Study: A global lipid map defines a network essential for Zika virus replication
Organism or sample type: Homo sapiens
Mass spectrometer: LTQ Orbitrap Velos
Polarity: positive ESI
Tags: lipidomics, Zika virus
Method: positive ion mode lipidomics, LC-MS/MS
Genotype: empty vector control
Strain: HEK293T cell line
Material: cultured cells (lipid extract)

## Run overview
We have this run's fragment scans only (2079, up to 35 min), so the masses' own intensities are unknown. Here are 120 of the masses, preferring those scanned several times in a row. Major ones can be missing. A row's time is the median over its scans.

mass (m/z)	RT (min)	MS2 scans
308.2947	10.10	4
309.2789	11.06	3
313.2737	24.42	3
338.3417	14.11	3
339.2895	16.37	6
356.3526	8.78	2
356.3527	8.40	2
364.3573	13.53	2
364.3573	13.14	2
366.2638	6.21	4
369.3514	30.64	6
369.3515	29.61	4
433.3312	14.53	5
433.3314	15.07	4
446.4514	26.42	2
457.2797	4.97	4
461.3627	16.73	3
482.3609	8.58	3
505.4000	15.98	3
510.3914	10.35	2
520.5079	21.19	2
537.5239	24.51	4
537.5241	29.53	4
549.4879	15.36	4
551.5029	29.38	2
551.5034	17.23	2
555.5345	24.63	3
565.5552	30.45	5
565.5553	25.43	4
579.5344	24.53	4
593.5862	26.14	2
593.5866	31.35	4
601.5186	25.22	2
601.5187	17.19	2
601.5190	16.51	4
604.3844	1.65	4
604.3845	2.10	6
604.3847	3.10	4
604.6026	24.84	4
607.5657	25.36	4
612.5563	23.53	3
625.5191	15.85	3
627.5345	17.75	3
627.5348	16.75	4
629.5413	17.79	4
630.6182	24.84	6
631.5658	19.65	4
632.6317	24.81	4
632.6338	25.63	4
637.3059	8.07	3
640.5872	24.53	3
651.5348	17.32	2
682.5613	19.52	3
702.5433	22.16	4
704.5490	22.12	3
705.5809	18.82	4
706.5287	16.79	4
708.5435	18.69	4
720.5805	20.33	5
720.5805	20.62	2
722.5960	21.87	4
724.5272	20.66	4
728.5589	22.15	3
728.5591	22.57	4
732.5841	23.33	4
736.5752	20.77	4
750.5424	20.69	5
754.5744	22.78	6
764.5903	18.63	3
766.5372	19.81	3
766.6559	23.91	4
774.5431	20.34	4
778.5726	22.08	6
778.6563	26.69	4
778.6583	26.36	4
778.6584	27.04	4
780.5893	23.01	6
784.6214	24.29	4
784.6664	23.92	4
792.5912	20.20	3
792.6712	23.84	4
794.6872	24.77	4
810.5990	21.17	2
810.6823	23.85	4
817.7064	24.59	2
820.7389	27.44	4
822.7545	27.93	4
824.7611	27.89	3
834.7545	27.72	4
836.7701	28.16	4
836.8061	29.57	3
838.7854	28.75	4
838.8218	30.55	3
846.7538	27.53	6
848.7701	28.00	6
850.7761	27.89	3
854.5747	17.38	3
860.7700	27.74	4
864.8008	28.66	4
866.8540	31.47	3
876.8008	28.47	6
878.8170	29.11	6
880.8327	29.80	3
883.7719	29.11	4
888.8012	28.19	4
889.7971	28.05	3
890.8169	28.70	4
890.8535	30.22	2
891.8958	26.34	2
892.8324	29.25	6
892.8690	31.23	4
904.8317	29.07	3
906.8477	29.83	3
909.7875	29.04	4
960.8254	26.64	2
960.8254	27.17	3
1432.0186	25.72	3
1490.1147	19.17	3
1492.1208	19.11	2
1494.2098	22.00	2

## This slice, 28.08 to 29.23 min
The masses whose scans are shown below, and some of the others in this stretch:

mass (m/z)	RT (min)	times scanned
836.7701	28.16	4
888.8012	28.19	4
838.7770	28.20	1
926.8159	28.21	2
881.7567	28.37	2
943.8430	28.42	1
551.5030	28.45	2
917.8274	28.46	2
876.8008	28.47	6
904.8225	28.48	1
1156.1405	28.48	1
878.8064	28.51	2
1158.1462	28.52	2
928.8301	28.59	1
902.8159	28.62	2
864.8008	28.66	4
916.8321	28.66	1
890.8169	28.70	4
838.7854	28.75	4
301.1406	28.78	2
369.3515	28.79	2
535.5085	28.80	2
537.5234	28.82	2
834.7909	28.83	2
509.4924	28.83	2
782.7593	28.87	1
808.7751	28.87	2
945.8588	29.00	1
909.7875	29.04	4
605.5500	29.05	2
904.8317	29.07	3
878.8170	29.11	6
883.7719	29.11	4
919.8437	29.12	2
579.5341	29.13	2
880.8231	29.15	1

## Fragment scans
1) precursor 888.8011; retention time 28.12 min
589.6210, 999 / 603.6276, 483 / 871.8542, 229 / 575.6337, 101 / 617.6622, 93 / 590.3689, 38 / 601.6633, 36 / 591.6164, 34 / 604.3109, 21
Ion formula C56H106NO6+; adduct and structure open. This scan alone may not settle the call.

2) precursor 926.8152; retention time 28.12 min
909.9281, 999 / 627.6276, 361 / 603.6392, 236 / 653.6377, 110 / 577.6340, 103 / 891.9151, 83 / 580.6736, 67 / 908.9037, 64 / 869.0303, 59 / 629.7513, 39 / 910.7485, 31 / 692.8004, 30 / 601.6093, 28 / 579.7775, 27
Tentative composition C59H108NO6+.

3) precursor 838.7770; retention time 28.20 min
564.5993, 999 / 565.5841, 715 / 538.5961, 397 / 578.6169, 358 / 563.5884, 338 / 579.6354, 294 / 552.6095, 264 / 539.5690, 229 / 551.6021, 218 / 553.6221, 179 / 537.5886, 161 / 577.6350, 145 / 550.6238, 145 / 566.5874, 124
Tentative composition C52H102NO6+. The selected precursor is its M+2 isotope peak.

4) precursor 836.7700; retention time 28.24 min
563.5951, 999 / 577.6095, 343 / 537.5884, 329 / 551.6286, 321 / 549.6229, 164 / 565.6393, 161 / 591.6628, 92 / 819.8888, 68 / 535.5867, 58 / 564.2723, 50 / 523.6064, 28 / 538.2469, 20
Ion formula C52H102NO6+; adduct and structure open. This scan alone may not settle the call.

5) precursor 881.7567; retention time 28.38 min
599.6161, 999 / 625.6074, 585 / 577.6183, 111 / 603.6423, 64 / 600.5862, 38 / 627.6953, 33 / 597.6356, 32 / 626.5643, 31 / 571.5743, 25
Ion formula C55H102NaO6+; adduct and structure open. This scan alone may not settle the call.

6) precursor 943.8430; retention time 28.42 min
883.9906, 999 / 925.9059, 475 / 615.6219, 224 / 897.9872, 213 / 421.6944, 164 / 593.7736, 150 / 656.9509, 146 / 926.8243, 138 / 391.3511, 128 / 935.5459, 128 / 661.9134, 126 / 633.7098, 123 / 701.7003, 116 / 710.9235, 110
Tentative composition C59H111N2O6+. This ion alone may not settle the call.

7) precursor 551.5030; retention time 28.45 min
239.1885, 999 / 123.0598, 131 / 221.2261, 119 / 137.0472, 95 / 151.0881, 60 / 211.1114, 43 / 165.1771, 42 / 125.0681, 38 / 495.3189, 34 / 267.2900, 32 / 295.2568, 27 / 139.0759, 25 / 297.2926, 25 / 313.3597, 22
Ion formula C35H67O4+; adduct and structure open. This scan alone may not settle the call.

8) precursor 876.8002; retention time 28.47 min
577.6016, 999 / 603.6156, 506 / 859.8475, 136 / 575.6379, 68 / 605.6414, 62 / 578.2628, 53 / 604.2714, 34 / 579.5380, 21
Ion formula C55H106NO6+; adduct and structure open. This scan alone may not settle the call.

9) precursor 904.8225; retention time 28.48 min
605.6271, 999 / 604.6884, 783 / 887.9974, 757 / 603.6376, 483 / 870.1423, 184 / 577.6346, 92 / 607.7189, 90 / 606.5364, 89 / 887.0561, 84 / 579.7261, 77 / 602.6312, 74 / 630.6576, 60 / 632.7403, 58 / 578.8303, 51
Tentative composition C57H108NO6+. The selected precursor is its M+2 isotope peak.

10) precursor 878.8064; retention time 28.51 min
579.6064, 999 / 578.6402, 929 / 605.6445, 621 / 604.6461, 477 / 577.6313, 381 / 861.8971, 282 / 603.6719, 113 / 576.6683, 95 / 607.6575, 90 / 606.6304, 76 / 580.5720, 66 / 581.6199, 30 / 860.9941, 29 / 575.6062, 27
Tentative composition C55H106NO6+. The selected precursor is its M+2 isotope peak.

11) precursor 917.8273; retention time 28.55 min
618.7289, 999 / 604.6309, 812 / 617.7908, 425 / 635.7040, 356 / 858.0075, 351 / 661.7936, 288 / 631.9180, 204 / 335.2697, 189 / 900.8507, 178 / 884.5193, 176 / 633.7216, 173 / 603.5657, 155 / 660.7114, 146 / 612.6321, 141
Ion formula C57H109N2O6+; adduct and structure open. This ion alone may not settle the call.

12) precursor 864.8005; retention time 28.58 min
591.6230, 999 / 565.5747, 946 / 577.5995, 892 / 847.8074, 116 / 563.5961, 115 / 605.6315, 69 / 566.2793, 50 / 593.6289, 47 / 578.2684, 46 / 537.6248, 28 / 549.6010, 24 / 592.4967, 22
Ion formula C54H106NO6+; adduct and structure open. This scan alone may not settle the call.

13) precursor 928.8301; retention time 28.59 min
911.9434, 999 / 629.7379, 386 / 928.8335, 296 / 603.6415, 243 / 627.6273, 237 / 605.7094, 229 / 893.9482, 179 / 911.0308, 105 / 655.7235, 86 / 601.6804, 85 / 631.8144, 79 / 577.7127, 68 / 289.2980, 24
Tentative composition C59H110NO6+. This scan alone may not settle the call.

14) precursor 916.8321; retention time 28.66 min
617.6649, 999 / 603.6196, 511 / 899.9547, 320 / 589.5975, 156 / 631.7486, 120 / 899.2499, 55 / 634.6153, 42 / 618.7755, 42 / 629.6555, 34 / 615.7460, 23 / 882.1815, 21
Tentative composition C58H110NO6+.

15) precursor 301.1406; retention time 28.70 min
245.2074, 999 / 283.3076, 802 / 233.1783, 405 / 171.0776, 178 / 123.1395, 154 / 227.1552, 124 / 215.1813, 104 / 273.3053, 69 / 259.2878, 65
Tentative composition C16H22NaO4+. This scan alone may not settle the call. Some main peaks are unassigned, so the spectrum may be mixed.

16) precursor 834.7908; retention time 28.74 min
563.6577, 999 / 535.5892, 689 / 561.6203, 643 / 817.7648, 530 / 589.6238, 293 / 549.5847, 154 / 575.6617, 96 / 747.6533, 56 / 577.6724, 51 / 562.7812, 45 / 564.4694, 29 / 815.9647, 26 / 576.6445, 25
Tentative composition C53H104NO5+.

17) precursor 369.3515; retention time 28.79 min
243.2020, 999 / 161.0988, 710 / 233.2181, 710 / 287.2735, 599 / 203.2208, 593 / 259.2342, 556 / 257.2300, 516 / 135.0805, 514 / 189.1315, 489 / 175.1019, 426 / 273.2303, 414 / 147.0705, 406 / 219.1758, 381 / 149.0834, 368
Ion formula C27H45+; adduct and structure open. This scan alone may not settle the call. Some main peaks are unassigned, so the spectrum may be mixed.

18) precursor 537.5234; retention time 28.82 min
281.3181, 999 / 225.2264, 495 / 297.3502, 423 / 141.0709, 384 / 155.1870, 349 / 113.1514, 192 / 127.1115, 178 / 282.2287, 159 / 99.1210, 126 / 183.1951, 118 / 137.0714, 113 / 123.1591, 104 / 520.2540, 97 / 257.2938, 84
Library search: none. No confident formula. By mass alone: 137.0714 C7H9N2O+.

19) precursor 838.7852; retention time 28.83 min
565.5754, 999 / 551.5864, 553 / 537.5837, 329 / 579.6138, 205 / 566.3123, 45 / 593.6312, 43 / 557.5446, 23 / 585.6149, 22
Ion formula C52H104NO6+; adduct and structure open. This scan alone may not settle the call.

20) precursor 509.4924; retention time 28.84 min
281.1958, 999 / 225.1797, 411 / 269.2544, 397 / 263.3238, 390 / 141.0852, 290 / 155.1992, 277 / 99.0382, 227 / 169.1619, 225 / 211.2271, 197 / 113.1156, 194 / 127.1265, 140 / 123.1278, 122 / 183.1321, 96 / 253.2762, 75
Tentative composition C33H65O3+. This scan alone may not settle the call. Some main peaks are unassigned, so the spectrum may be mixed.

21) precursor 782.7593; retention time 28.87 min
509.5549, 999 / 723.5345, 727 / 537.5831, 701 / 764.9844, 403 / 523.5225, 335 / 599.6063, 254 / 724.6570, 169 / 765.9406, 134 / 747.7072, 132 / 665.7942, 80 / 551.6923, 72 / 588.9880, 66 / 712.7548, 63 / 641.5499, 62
Tentative composition C49H100NO5+.

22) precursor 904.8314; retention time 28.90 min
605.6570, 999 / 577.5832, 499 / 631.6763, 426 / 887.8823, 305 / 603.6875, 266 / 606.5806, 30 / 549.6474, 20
Tentative composition C57H110NO6+.

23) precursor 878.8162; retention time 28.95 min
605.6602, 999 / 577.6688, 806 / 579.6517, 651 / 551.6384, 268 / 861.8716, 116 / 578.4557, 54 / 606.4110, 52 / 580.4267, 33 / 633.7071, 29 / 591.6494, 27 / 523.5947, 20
Ion formula C55H108NO6+; adduct and structure open. This scan alone may not settle the call.

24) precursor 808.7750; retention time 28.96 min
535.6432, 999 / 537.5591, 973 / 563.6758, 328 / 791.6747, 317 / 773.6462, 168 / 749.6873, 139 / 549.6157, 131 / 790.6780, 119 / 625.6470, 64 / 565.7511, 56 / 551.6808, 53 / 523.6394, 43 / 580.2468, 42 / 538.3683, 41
Tentative composition C51H102NO5+.

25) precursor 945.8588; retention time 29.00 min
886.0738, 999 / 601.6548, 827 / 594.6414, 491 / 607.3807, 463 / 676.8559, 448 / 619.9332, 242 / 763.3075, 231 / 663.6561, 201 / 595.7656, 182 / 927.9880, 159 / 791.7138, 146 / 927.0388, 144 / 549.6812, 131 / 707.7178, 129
Tentative composition C59H113N2O6+. This ion alone may not settle the call.

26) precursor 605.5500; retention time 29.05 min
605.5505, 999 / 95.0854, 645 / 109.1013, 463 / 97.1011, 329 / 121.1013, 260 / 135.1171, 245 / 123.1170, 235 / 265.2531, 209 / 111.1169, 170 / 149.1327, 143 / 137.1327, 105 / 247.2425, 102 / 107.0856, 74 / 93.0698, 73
Ion formula C39H73O4+; adduct and structure open. Class: Glycerolipids.
Assigned peaks:
- 605.5505: C39H73O4+ precursor
- 265.2531: C18H33O+
- 247.2425: C18H31+
- 149.1327: C11H17+
- 137.1327: C10H17+
- 135.1171: C10H15+
- 123.1170: C9H15+
- 121.1013: C9H13+
- 111.1169: C8H15+
- 109.1013: C8H13+
- 107.0856: C8H11+
- 97.1011: C7H13+
- 95.0854: C7H11+
- 93.0698: C7H9+

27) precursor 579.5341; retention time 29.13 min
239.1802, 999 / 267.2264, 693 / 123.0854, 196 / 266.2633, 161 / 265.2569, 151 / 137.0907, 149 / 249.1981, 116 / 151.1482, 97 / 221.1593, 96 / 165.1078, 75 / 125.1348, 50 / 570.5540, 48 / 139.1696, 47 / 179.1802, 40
Ion formula C37H71O4+; adduct and structure open. This scan alone may not settle the call.

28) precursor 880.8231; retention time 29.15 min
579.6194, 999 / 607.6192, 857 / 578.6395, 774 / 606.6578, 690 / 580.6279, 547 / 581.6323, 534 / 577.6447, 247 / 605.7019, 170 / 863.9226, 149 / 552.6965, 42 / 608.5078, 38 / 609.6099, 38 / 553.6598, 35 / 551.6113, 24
Tentative composition C55H108NO6+. The selected precursor is its M+2 isotope peak.

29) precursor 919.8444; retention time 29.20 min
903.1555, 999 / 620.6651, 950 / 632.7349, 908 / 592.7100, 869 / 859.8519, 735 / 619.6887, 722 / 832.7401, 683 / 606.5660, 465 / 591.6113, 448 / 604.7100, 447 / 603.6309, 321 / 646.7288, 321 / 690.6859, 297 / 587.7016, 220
Tentative composition C57H111N2O6+. This ion alone may not settle the call.

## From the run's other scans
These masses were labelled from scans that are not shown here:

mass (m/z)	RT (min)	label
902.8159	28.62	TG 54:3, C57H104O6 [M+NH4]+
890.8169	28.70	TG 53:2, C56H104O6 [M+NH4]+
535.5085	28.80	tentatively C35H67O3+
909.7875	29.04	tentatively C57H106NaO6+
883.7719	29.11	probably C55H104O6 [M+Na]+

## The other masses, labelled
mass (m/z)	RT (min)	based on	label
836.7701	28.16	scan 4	probably C52H102NO6+
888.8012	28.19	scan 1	probably C56H106NO6+
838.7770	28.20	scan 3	perhaps an isotope peak of C52H102NO6+
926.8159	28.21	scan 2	tentatively C59H108NO6+
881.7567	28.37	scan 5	probably C55H102NaO6+
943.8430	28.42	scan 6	tentatively C59H111N2O6+
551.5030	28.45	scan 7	probably C35H67O4+
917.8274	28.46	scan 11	probably C57H109N2O6+
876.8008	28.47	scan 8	probably C55H106NO6+
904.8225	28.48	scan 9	perhaps an isotope peak of C57H108NO6+
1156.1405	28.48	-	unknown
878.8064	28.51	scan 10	perhaps an isotope peak of C55H106NO6+
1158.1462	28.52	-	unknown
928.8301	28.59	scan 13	tentatively C59H110NO6+
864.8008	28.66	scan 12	probably C54H106NO6+
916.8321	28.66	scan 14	tentatively C58H110NO6+
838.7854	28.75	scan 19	probably C52H104NO6+
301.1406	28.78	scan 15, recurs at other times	tentatively C16H22NaO4+ (the spectrum may be mixed) (perhaps background, or a peak's tail)
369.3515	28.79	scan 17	probably C27H45+ (the spectrum may be mixed)
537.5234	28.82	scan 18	unknown
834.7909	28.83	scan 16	tentatively C53H104NO5+
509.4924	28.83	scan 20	tentatively C33H65O3+ (the spectrum may be mixed)
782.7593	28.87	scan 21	tentatively C49H100NO5+
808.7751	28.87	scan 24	tentatively C51H102NO5+
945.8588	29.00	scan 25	tentatively C59H113N2O6+
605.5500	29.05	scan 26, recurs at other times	C39H73O4+ (perhaps background, or a peak's tail)
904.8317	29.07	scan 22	tentatively C57H110NO6+
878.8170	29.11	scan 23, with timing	probably [M+NH4]+ of the molecule that gives 883.7719 (C55H104O6)
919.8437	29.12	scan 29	tentatively C57H111N2O6+
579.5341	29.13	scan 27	probably C37H71O4+
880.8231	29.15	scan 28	perhaps an isotope peak of C55H108NO6+

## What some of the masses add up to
- At 29.11 min, 2 masses probably come from one molecule, C55H104O6: 883.7719 [M+Na]+ and 878.8170 [M+NH4]+.